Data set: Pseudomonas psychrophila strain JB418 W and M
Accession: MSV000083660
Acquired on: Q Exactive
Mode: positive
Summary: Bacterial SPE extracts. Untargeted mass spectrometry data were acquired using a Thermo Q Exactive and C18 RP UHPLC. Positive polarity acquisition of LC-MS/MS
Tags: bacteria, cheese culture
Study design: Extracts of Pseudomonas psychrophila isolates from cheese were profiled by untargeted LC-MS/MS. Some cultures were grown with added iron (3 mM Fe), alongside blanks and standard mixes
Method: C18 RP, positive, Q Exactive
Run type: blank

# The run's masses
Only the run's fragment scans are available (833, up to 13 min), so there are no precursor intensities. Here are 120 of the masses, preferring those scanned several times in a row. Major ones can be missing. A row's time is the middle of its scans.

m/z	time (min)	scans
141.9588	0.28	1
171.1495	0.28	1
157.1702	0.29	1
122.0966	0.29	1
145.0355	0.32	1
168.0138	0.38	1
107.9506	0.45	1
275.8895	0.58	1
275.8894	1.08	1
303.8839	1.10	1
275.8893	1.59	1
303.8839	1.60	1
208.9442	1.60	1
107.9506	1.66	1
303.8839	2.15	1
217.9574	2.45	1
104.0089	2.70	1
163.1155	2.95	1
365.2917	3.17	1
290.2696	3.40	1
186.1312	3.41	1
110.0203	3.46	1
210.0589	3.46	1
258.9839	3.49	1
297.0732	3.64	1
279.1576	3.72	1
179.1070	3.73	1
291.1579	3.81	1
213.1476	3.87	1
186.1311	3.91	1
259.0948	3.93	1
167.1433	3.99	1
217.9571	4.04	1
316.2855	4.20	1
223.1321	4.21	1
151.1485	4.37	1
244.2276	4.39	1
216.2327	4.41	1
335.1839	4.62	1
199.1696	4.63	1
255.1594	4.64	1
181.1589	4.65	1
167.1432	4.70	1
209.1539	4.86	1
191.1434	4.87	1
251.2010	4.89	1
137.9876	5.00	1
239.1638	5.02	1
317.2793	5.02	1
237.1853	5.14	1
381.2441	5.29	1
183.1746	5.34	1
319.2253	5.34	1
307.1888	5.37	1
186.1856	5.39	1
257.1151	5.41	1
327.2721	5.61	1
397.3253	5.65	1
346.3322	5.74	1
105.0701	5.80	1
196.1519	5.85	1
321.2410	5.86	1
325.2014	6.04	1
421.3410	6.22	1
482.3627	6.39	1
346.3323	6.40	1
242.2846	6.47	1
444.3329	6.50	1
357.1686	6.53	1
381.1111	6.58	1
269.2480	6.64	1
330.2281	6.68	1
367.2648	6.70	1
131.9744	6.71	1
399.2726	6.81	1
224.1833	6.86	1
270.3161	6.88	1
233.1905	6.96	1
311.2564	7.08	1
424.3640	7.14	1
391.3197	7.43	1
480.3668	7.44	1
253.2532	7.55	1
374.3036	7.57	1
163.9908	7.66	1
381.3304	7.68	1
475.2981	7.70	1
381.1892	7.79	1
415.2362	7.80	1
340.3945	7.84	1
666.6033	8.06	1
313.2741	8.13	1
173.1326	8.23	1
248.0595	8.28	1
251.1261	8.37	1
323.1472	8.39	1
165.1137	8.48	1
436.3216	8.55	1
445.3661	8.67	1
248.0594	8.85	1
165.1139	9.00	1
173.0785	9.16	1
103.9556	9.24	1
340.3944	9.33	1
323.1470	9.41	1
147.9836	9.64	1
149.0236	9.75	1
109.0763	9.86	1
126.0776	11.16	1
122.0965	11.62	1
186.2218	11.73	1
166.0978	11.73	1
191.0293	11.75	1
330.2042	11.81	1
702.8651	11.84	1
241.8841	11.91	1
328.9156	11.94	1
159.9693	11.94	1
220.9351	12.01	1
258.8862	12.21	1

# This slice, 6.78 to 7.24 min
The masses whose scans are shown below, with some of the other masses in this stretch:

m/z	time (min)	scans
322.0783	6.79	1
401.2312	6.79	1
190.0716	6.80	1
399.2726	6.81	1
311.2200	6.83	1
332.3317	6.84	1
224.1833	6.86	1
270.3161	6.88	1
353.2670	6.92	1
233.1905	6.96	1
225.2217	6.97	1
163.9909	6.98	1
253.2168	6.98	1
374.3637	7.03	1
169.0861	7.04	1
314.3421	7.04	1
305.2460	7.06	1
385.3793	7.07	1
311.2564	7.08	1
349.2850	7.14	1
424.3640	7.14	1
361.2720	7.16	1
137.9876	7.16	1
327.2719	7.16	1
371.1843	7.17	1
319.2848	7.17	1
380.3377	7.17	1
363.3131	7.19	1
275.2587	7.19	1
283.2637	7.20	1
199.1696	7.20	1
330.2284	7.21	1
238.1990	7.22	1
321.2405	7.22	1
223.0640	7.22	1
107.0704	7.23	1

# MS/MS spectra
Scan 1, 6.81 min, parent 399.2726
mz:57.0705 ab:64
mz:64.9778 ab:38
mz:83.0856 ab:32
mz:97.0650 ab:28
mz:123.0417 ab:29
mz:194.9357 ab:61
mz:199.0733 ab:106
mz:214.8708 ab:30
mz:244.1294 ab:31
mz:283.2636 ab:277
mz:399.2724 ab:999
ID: By mass alone: 97.0650 C6H9O+, 83.0856 C6H11+.

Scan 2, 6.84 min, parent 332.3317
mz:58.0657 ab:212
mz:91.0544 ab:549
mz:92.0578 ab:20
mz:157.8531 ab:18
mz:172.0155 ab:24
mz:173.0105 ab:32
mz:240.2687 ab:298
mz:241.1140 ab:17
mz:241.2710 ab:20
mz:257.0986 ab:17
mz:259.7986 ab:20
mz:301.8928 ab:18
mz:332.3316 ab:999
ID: Benzyl-dimethyl-tetradecylammonium, CCCCCCCCCCCCCC[N+](C)(C)Cc1ccccc1 or a close isomer (C23H42N, [M]+).
Assigned peaks:
- 58.0657 = C3H8N+
- 91.0544 = C7H7+
- 240.2687 = C16H34N+ loss of C7H8
- 332.3316 = C23H42N+ (precursor)

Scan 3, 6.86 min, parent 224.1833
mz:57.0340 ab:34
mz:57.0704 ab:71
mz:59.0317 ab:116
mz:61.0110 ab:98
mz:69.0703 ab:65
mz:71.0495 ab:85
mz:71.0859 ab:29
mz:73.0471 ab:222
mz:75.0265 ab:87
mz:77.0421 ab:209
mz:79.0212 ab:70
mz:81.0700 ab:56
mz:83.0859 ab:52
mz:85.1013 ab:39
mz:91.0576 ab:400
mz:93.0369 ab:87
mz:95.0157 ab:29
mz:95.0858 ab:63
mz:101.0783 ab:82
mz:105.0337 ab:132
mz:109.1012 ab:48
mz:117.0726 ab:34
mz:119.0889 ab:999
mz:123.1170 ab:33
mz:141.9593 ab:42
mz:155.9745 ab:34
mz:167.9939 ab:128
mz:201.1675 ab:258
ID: Unassigned.

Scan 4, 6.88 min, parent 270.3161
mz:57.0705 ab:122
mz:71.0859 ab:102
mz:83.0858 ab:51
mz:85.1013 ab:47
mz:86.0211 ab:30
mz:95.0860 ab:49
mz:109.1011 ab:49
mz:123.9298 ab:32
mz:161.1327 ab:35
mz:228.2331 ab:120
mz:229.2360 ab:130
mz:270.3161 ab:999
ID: Ion formula probably C18H40N+. The call may need more than this one scan.

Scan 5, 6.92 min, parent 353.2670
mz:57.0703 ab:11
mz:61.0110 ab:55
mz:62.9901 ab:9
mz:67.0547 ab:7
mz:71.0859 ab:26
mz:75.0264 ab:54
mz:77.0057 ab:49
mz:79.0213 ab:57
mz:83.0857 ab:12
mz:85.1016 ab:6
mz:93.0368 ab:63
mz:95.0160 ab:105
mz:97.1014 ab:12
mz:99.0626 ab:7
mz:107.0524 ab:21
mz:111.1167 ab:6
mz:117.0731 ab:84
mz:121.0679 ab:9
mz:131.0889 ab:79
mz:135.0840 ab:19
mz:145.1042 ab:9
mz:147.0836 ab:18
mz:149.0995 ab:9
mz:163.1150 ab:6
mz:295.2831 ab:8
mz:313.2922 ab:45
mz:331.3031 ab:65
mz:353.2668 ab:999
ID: By mass alone: 111.1167 C8H15+, 97.1014 C7H13+, 85.1016 C6H13+, 83.0857 C6H11+, 71.0859 C5H11+, 67.0547 C5H7+, 57.0703 C4H9+.

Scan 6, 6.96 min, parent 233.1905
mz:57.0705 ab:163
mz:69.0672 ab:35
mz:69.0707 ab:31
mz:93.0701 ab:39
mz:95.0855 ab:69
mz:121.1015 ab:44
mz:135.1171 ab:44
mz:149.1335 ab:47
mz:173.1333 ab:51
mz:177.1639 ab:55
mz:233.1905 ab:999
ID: The ion is C16H25O+.
Assigned peaks:
- 57.0705 = C4H9+ loss of C12H16O
- 69.0707 = C5H9+ loss of C11H16O
- 93.0701 = C7H9+ loss of C9H16O
- 95.0855 = C7H11+ loss of C9H14O
- 121.1015 = C9H13+ loss of C7H12O
- 135.1171 = C10H15+ loss of C6H10O
- 149.1335 = C11H17+ loss of C5H8O
- 173.1333 = C13H17+ loss of C3H8O
- 177.1639 = C13H21+ loss of C3H4O
- 233.1905 = C16H25O+ (precursor)

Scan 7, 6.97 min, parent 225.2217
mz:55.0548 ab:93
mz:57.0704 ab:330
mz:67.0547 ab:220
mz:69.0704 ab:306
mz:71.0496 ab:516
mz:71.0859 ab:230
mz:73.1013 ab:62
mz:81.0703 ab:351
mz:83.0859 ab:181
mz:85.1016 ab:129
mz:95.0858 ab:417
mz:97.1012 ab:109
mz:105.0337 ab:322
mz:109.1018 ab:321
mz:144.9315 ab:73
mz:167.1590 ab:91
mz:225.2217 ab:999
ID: The ion is C15H29O+.
Assigned peaks:
- 55.0548 = C4H7+ loss of C11H22O
- 57.0704 = C4H9+ loss of C11H20O
- 67.0547 = C5H7+ loss of C10H22O
- 69.0704 = C5H9+ loss of C10H20O
- 71.0496 = C4H7O+ loss of C11H22
- 71.0859 = C5H11+ loss of C10H18O
- 73.1013 = C5H13+ loss of C10H16O
- 81.0703 = C6H9+ loss of C9H20O
- 83.0859 = C6H11+ loss of C9H18O
- 85.1016 = C6H13+ loss of C9H16O
- 95.0858 = C7H11+ loss of C8H18O
- 97.1012 = C7H13+ loss of C8H16O
- 109.1018 = C8H13+ loss of C7H16O
- 225.2217 = C15H29O+ (precursor)

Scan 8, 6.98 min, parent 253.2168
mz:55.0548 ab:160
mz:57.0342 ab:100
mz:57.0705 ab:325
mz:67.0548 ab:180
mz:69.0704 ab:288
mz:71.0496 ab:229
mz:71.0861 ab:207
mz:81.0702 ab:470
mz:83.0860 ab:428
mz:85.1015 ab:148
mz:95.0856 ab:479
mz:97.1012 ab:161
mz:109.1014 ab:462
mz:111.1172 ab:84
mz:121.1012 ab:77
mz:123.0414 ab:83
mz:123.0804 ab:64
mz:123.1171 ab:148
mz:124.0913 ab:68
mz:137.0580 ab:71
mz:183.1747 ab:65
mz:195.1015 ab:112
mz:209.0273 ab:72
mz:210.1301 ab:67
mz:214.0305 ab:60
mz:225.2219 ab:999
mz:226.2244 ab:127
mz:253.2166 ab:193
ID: The ion is C16H29O2+.
Assigned peaks:
- 55.0548 = C4H7+ loss of C12H22O2
- 57.0342 = C3H5O+ loss of C13H24O
- 57.0705 = C4H9+ loss of C12H20O2
- 67.0548 = C5H7+ loss of C11H22O2
- 69.0704 = C5H9+ loss of C11H20O2
- 71.0496 = C4H7O+ loss of C12H22O
- 71.0861 = C5H11+ loss of C11H18O2
- 81.0702 = C6H9+ loss of C10H20O2
- 83.0860 = C6H11+ loss of C10H18O2
- 85.1015 = C6H13+ loss of C10H16O2
- 95.0856 = C7H11+ loss of C9H18O2
- 97.1012 = C7H13+ loss of C9H16O2
- 109.1014 = C8H13+ loss of C8H16O2
- 111.1172 = C8H15+ loss of C8H14O2
- 121.1012 = C9H13+ loss of C7H16O2
- 123.0804 = C8H11O+ loss of C8H18O
- 123.1171 = C9H15+ loss of C7H14O2
- 183.1747 = C12H23O+ loss of C4H6O
- 225.2219 = C15H29O+ loss of CO
- 253.2166 = C16H29O2+ (precursor)

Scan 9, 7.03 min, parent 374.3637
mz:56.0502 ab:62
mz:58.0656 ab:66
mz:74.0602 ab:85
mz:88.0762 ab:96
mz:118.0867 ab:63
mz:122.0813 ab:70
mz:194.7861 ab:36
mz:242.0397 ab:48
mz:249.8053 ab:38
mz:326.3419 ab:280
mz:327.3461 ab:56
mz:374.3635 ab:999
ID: [M+H]+ of C22H47NO3; a weak lead is N,N-bis(2-hydroxyethyl)octadecan-1-amine oxide, CCCCCCCCCCCCCCCCCC[N+]([O-])(CCO)CCO or something close to it. Likely class: Organonitrogen compounds.
Assigned peaks:
- 56.0502 = C3H6N+
- 58.0656 = C3H8N+
- 74.0602 = C3H8NO+
- 88.0762 = C4H10NO+
- 118.0867 = C5H12NO2+
- 122.0813 = C4H12NO3+
- 326.3419 = C21H44NO+ loss of CH4O2
- 374.3635 = C22H48NO3+ (precursor)

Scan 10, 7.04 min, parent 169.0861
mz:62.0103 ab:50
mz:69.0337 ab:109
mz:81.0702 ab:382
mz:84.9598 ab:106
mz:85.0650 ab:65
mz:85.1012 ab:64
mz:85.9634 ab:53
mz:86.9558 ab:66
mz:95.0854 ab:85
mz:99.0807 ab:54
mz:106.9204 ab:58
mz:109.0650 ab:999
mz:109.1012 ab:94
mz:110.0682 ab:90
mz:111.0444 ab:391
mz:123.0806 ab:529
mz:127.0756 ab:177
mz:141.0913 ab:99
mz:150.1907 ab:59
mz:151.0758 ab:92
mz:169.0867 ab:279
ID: Ion C9H13O3+, likely [M+H]+ of C9H12O3; structure open.
Candidates for C9H12O3 [M+H]+, with the chance of each:
- 3-methyl-2-(3-oxobutyl)-2H-furan-5-one, CC(=O)CCC1OC(=O)C=C1C: 13%
- 3,5-dimethyl-5-(2-oxopropyl)furan-2-one, CC(=O)CC1(C)C=C(C)C(=O)O1: 13%
- CC(=O)CCC1=C(C)COC1=O (in silico): 7%
- CC(=O)CC1OC(=O)C(C)=C1C (in silico): 3%
- something else: 64%
Assigned peaks:
- 69.0337 = C4H5O+ loss of C5H8O2
- 81.0702 = C6H9+ loss of C3H4O3
- 85.0650 = C5H9O+ loss of C4H4O2
- 85.1012 = C6H13+ loss of C3O3
- 95.0854 = C7H11+ loss of C2H2O3
- 99.0807 = C6H11O+ loss of C3H2O2
- 109.0650 = C7H9O+ loss of C2H4O2
- 111.0444 = C6H7O2+ loss of C3H6O
- 123.0806 = C8H11O+ loss of CH2O2
- 127.0756 = C7H11O2+ loss of C2H2O
- 141.0913 = C8H13O2+ loss of CO
- 151.0758 = C9H11O2+ loss of H2O
- 169.0867 = C9H13O3+ (precursor)

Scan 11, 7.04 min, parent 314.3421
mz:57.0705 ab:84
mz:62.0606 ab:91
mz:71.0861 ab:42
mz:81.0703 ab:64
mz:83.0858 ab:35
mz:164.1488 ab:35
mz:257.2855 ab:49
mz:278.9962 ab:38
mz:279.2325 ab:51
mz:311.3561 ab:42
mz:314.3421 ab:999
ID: Ion formula probably C20H44NO+.
Assigned peaks:
- 57.0705 = C4H9+
- 62.0606 = C2H8NO+
- 71.0861 = C5H11+
- 81.0703 = C6H9+
- 83.0858 = C6H11+
- 314.3421 = C20H44NO+ (precursor)

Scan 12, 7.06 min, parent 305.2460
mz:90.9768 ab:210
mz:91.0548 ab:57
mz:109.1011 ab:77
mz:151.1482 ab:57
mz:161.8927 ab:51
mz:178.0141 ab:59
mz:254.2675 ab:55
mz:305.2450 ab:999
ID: By mass alone: 151.1482 C11H19+, 109.1011 C8H13+, 91.0548 C7H7+.

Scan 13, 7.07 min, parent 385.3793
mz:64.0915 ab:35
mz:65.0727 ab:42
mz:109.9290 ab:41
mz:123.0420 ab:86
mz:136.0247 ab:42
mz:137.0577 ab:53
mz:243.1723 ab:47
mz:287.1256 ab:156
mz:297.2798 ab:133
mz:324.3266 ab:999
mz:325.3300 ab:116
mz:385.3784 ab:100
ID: Formula candidates: C23H49N2O2+ 0.27.

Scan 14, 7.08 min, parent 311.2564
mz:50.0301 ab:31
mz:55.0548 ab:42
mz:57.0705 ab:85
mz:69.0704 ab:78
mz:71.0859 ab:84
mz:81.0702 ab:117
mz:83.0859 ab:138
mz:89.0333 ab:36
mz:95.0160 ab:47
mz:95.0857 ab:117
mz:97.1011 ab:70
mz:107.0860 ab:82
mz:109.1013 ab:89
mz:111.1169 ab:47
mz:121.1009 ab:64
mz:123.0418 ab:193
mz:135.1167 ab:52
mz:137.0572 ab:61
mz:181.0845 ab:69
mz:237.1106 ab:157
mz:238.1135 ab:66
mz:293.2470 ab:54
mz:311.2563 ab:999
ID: By mass alone: 135.1167 C10H15+, 111.1169 C8H15+, 109.1013 C8H13+, 107.0860 C8H11+, 97.1011 C7H13+, 95.0857 C7H11+, 83.0859 C6H11+, 81.0702 C6H9+, 71.0859 C5H11+, 69.0704 C5H9+.

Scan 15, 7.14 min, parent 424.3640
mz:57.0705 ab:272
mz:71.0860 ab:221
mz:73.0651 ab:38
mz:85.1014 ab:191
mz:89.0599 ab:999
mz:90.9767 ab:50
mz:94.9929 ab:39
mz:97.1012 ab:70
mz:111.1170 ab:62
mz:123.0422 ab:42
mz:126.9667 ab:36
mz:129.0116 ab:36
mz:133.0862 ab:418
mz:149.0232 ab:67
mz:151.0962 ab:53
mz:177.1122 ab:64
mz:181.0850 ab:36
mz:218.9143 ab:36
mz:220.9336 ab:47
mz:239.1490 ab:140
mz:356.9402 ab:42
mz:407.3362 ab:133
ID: [M+NH4]+ of C22H46O6; a weak lead is Laureth-5, CCCCCCCCCCCCOCCOCCOCCOCCOCCO or something close to it. Likely class: Organooxygen compounds.
Assigned peaks:
- 57.0705 = C4H9+
- 71.0860 = C5H11+
- 85.1014 = C6H13+
- 97.1012 = C7H13+
- 111.1170 = C8H15+
- 151.0962 = C6H15O4+
- 239.1490 = C10H23O6+ loss of C12H27N
- 407.3362 = C22H47O6+ loss of NH3

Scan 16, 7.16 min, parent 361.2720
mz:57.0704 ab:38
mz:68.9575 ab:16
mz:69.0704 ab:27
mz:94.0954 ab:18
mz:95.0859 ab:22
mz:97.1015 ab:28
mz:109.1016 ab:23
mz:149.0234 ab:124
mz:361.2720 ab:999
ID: By mass alone: 109.1016 C8H13+, 97.1015 C7H13+, 95.0859 C7H11+, 69.0704 C5H9+, 57.0704 C4H9+. Formula candidates: C21H38NaO3+ 0.23.

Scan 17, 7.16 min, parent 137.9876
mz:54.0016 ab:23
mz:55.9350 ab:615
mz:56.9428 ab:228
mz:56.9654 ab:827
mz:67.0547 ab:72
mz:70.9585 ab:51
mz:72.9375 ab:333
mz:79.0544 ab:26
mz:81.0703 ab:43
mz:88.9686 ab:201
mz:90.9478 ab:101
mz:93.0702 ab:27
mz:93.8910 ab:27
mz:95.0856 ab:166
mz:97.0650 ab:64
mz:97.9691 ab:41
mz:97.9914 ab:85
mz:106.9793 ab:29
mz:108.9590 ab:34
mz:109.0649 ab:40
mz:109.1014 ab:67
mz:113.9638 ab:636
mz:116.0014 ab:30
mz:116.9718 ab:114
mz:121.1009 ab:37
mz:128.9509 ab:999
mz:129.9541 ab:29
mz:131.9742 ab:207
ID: Reads as inorganic or metal-containing ion.

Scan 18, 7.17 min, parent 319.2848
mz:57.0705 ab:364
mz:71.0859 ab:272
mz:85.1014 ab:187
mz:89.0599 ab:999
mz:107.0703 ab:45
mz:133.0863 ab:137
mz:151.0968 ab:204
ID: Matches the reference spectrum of Triethylene Glycol Monododecyl Ether. Formula C18H38O4, ion [M+H]+, structure CCCCCCCCCCCCOCCOCCOCCO. The spectrum does not place double bonds or branches.
Assigned peaks:
- 57.0705 = C4H9+
- 71.0859 = C5H11+
- 85.1014 = C6H13+
- 107.0703 = C4H11O3+
- 151.0968 = C6H15O4+ loss of C12H24

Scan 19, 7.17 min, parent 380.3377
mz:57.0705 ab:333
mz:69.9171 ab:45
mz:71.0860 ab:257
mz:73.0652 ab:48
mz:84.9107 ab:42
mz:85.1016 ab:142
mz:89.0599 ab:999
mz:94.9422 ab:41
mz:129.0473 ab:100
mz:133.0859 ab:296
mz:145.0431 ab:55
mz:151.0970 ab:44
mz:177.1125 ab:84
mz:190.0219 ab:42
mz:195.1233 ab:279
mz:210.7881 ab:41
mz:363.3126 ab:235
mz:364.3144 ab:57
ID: Likely 3,6,9,12-Tetraoxatetracosan-1-ol, CCCCCCCCCCCCOCCOCCOCCOCCO or a close isomer (C20H42O5, [M+NH4]+).
Assigned peaks:
- 57.0705 = C4H9+
- 71.0860 = C5H11+
- 73.0652 = C4H9O+
- 85.1016 = C6H13+
- 151.0970 = C6H15O4+
- 195.1233 = C8H19O5+ loss of C12H27N

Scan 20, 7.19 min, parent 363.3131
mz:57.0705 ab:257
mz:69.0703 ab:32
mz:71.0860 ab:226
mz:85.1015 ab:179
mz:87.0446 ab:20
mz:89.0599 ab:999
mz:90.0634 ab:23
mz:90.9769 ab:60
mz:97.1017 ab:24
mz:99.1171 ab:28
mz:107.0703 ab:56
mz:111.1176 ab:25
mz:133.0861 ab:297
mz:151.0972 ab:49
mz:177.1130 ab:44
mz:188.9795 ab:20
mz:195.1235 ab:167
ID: By mass alone: 133.0861 C6H13O3+, 107.0703 C4H11O3+, 89.0599 C4H9O2+, 85.1015 C6H13+, 71.0860 C5H11+.

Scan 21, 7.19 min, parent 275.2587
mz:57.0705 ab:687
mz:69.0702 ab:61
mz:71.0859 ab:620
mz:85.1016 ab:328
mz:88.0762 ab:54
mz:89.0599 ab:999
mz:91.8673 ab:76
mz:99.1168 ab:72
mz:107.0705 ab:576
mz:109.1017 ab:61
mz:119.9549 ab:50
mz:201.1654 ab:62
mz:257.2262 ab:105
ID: Likely 2-(2-dodecoxyethoxy)ethanol, CCCCCCCCCCCCOCCOCCO or a close isomer (C16H34O3, [M+H]+).
Assigned peaks:
- 57.0705 = C4H9+
- 69.0702 = C5H9+
- 71.0859 = C5H11+
- 85.1016 = C6H13+ loss of C10H22O3
- 99.1168 = C7H15+ loss of C9H20O3
- 107.0705 = C4H11O3+ loss of C12H24
- 109.1017 = C8H13+

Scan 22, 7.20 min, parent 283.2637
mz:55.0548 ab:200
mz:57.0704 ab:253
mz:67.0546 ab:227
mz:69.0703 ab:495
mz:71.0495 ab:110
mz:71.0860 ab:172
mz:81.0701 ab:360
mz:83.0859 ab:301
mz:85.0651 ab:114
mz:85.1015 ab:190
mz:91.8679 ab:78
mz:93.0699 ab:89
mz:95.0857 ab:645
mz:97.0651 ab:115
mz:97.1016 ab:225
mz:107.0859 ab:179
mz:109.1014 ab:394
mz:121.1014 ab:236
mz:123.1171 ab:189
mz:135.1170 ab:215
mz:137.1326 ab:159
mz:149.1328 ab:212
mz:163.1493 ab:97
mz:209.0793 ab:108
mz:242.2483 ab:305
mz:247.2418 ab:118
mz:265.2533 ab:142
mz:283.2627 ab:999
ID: Ion C18H35O2+, likely [M+H]+ of C18H34O2; structure open.
Assigned peaks:
- 55.0548 = C4H7+
- 57.0704 = C4H9+
- 67.0546 = C5H7+
- 69.0703 = C5H9+
- 71.0495 = C4H7O+
- 71.0860 = C5H11+
- 81.0701 = C6H9+
- 83.0859 = C6H11+
- 85.0651 = C5H9O+ loss of C13H26O
- 85.1015 = C6H13+ loss of C12H22O2
- 93.0699 = C7H9+
- 95.0857 = C7H11+ loss of C11H24O2
- 97.0651 = C6H9O+ loss of C12H26O
- 97.1016 = C7H13+ loss of C11H22O2
- 107.0859 = C8H11+
- 109.1014 = C8H13+ loss of C10H22O2
- 121.1014 = C9H13+
- 123.1171 = C9H15+ loss of C9H20O2
- 135.1170 = C10H15+
- 137.1326 = C10H17+ loss of C8H18O2
- 149.1328 = C11H17+
- 247.2418 = C18H31+ loss of 2 H2O
- 265.2533 = C18H33O+ loss of H2O
- 283.2627 = C18H35O2+ (precursor)

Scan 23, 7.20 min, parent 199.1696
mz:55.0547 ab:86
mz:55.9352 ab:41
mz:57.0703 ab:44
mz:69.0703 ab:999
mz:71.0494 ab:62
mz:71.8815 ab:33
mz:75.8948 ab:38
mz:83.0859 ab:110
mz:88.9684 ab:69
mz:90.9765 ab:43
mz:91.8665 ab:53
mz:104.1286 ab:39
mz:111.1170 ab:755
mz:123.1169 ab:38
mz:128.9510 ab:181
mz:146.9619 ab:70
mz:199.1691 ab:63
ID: The ion is C12H23O2+.
Assigned peaks:
- 55.0547 = C4H7+ loss of C8H16O2
- 57.0703 = C4H9+ loss of C8H14O2
- 69.0703 = C5H9+ loss of C7H14O2
- 71.0494 = C4H7O+ loss of C8H16O
- 83.0859 = C6H11+ loss of C6H12O2
- 111.1170 = C8H15+ loss of C4H8O2
- 199.1691 = C12H23O2+ (precursor)

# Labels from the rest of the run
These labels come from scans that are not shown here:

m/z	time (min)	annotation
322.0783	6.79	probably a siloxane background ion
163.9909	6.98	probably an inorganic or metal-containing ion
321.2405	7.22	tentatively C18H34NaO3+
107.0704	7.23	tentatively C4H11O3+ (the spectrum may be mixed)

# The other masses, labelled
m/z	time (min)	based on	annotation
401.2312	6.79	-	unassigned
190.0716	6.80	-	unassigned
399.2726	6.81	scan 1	unassigned
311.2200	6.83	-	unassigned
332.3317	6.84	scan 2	Benzyl-dimethyl-tetradecylammonium or an isomer, C23H42N [M]+, usually a lab contaminant
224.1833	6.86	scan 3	unassigned
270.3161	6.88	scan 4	tentatively C18H40N+
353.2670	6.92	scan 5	unassigned
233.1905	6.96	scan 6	C16H25O+
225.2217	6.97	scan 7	C15H29O+
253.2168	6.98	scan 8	C16H29O2+
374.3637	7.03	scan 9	tentatively N,N-bis(2-hydroxyethyl)octadecan-1-amine oxide or an isomer, C22H47NO3 [M+H]+, usually a lab contaminant
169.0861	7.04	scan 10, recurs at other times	probably C9H12O3 [M+H]+ (perhaps background, or a peak's tail)
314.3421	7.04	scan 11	tentatively C20H44NO+
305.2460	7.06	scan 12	unassigned
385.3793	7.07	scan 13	unassigned
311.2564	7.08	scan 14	unassigned
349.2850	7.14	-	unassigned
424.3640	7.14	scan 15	tentatively Laureth-5 or an isomer, C22H46O6 [M+NH4]+, usually a lab contaminant
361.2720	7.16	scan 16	unassigned
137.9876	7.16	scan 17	probably an inorganic or metal-containing ion
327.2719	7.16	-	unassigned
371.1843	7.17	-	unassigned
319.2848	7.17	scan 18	putatively Triethylene Glycol Monododecyl Ether or an isomer, C18H38O4 [M+H]+, usually a lab contaminant
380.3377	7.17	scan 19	likely 3,6,9,12-Tetraoxatetracosan-1-ol or an isomer, C20H42O5 [M+NH4]+, usually a lab contaminant
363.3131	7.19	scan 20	unassigned
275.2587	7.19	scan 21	likely 2-(2-dodecoxyethoxy)ethanol or an isomer, C16H34O3 [M+H]+, usually a lab contaminant
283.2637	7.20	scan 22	probably C18H34O2 [M+H]+
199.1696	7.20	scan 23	C12H23O2+
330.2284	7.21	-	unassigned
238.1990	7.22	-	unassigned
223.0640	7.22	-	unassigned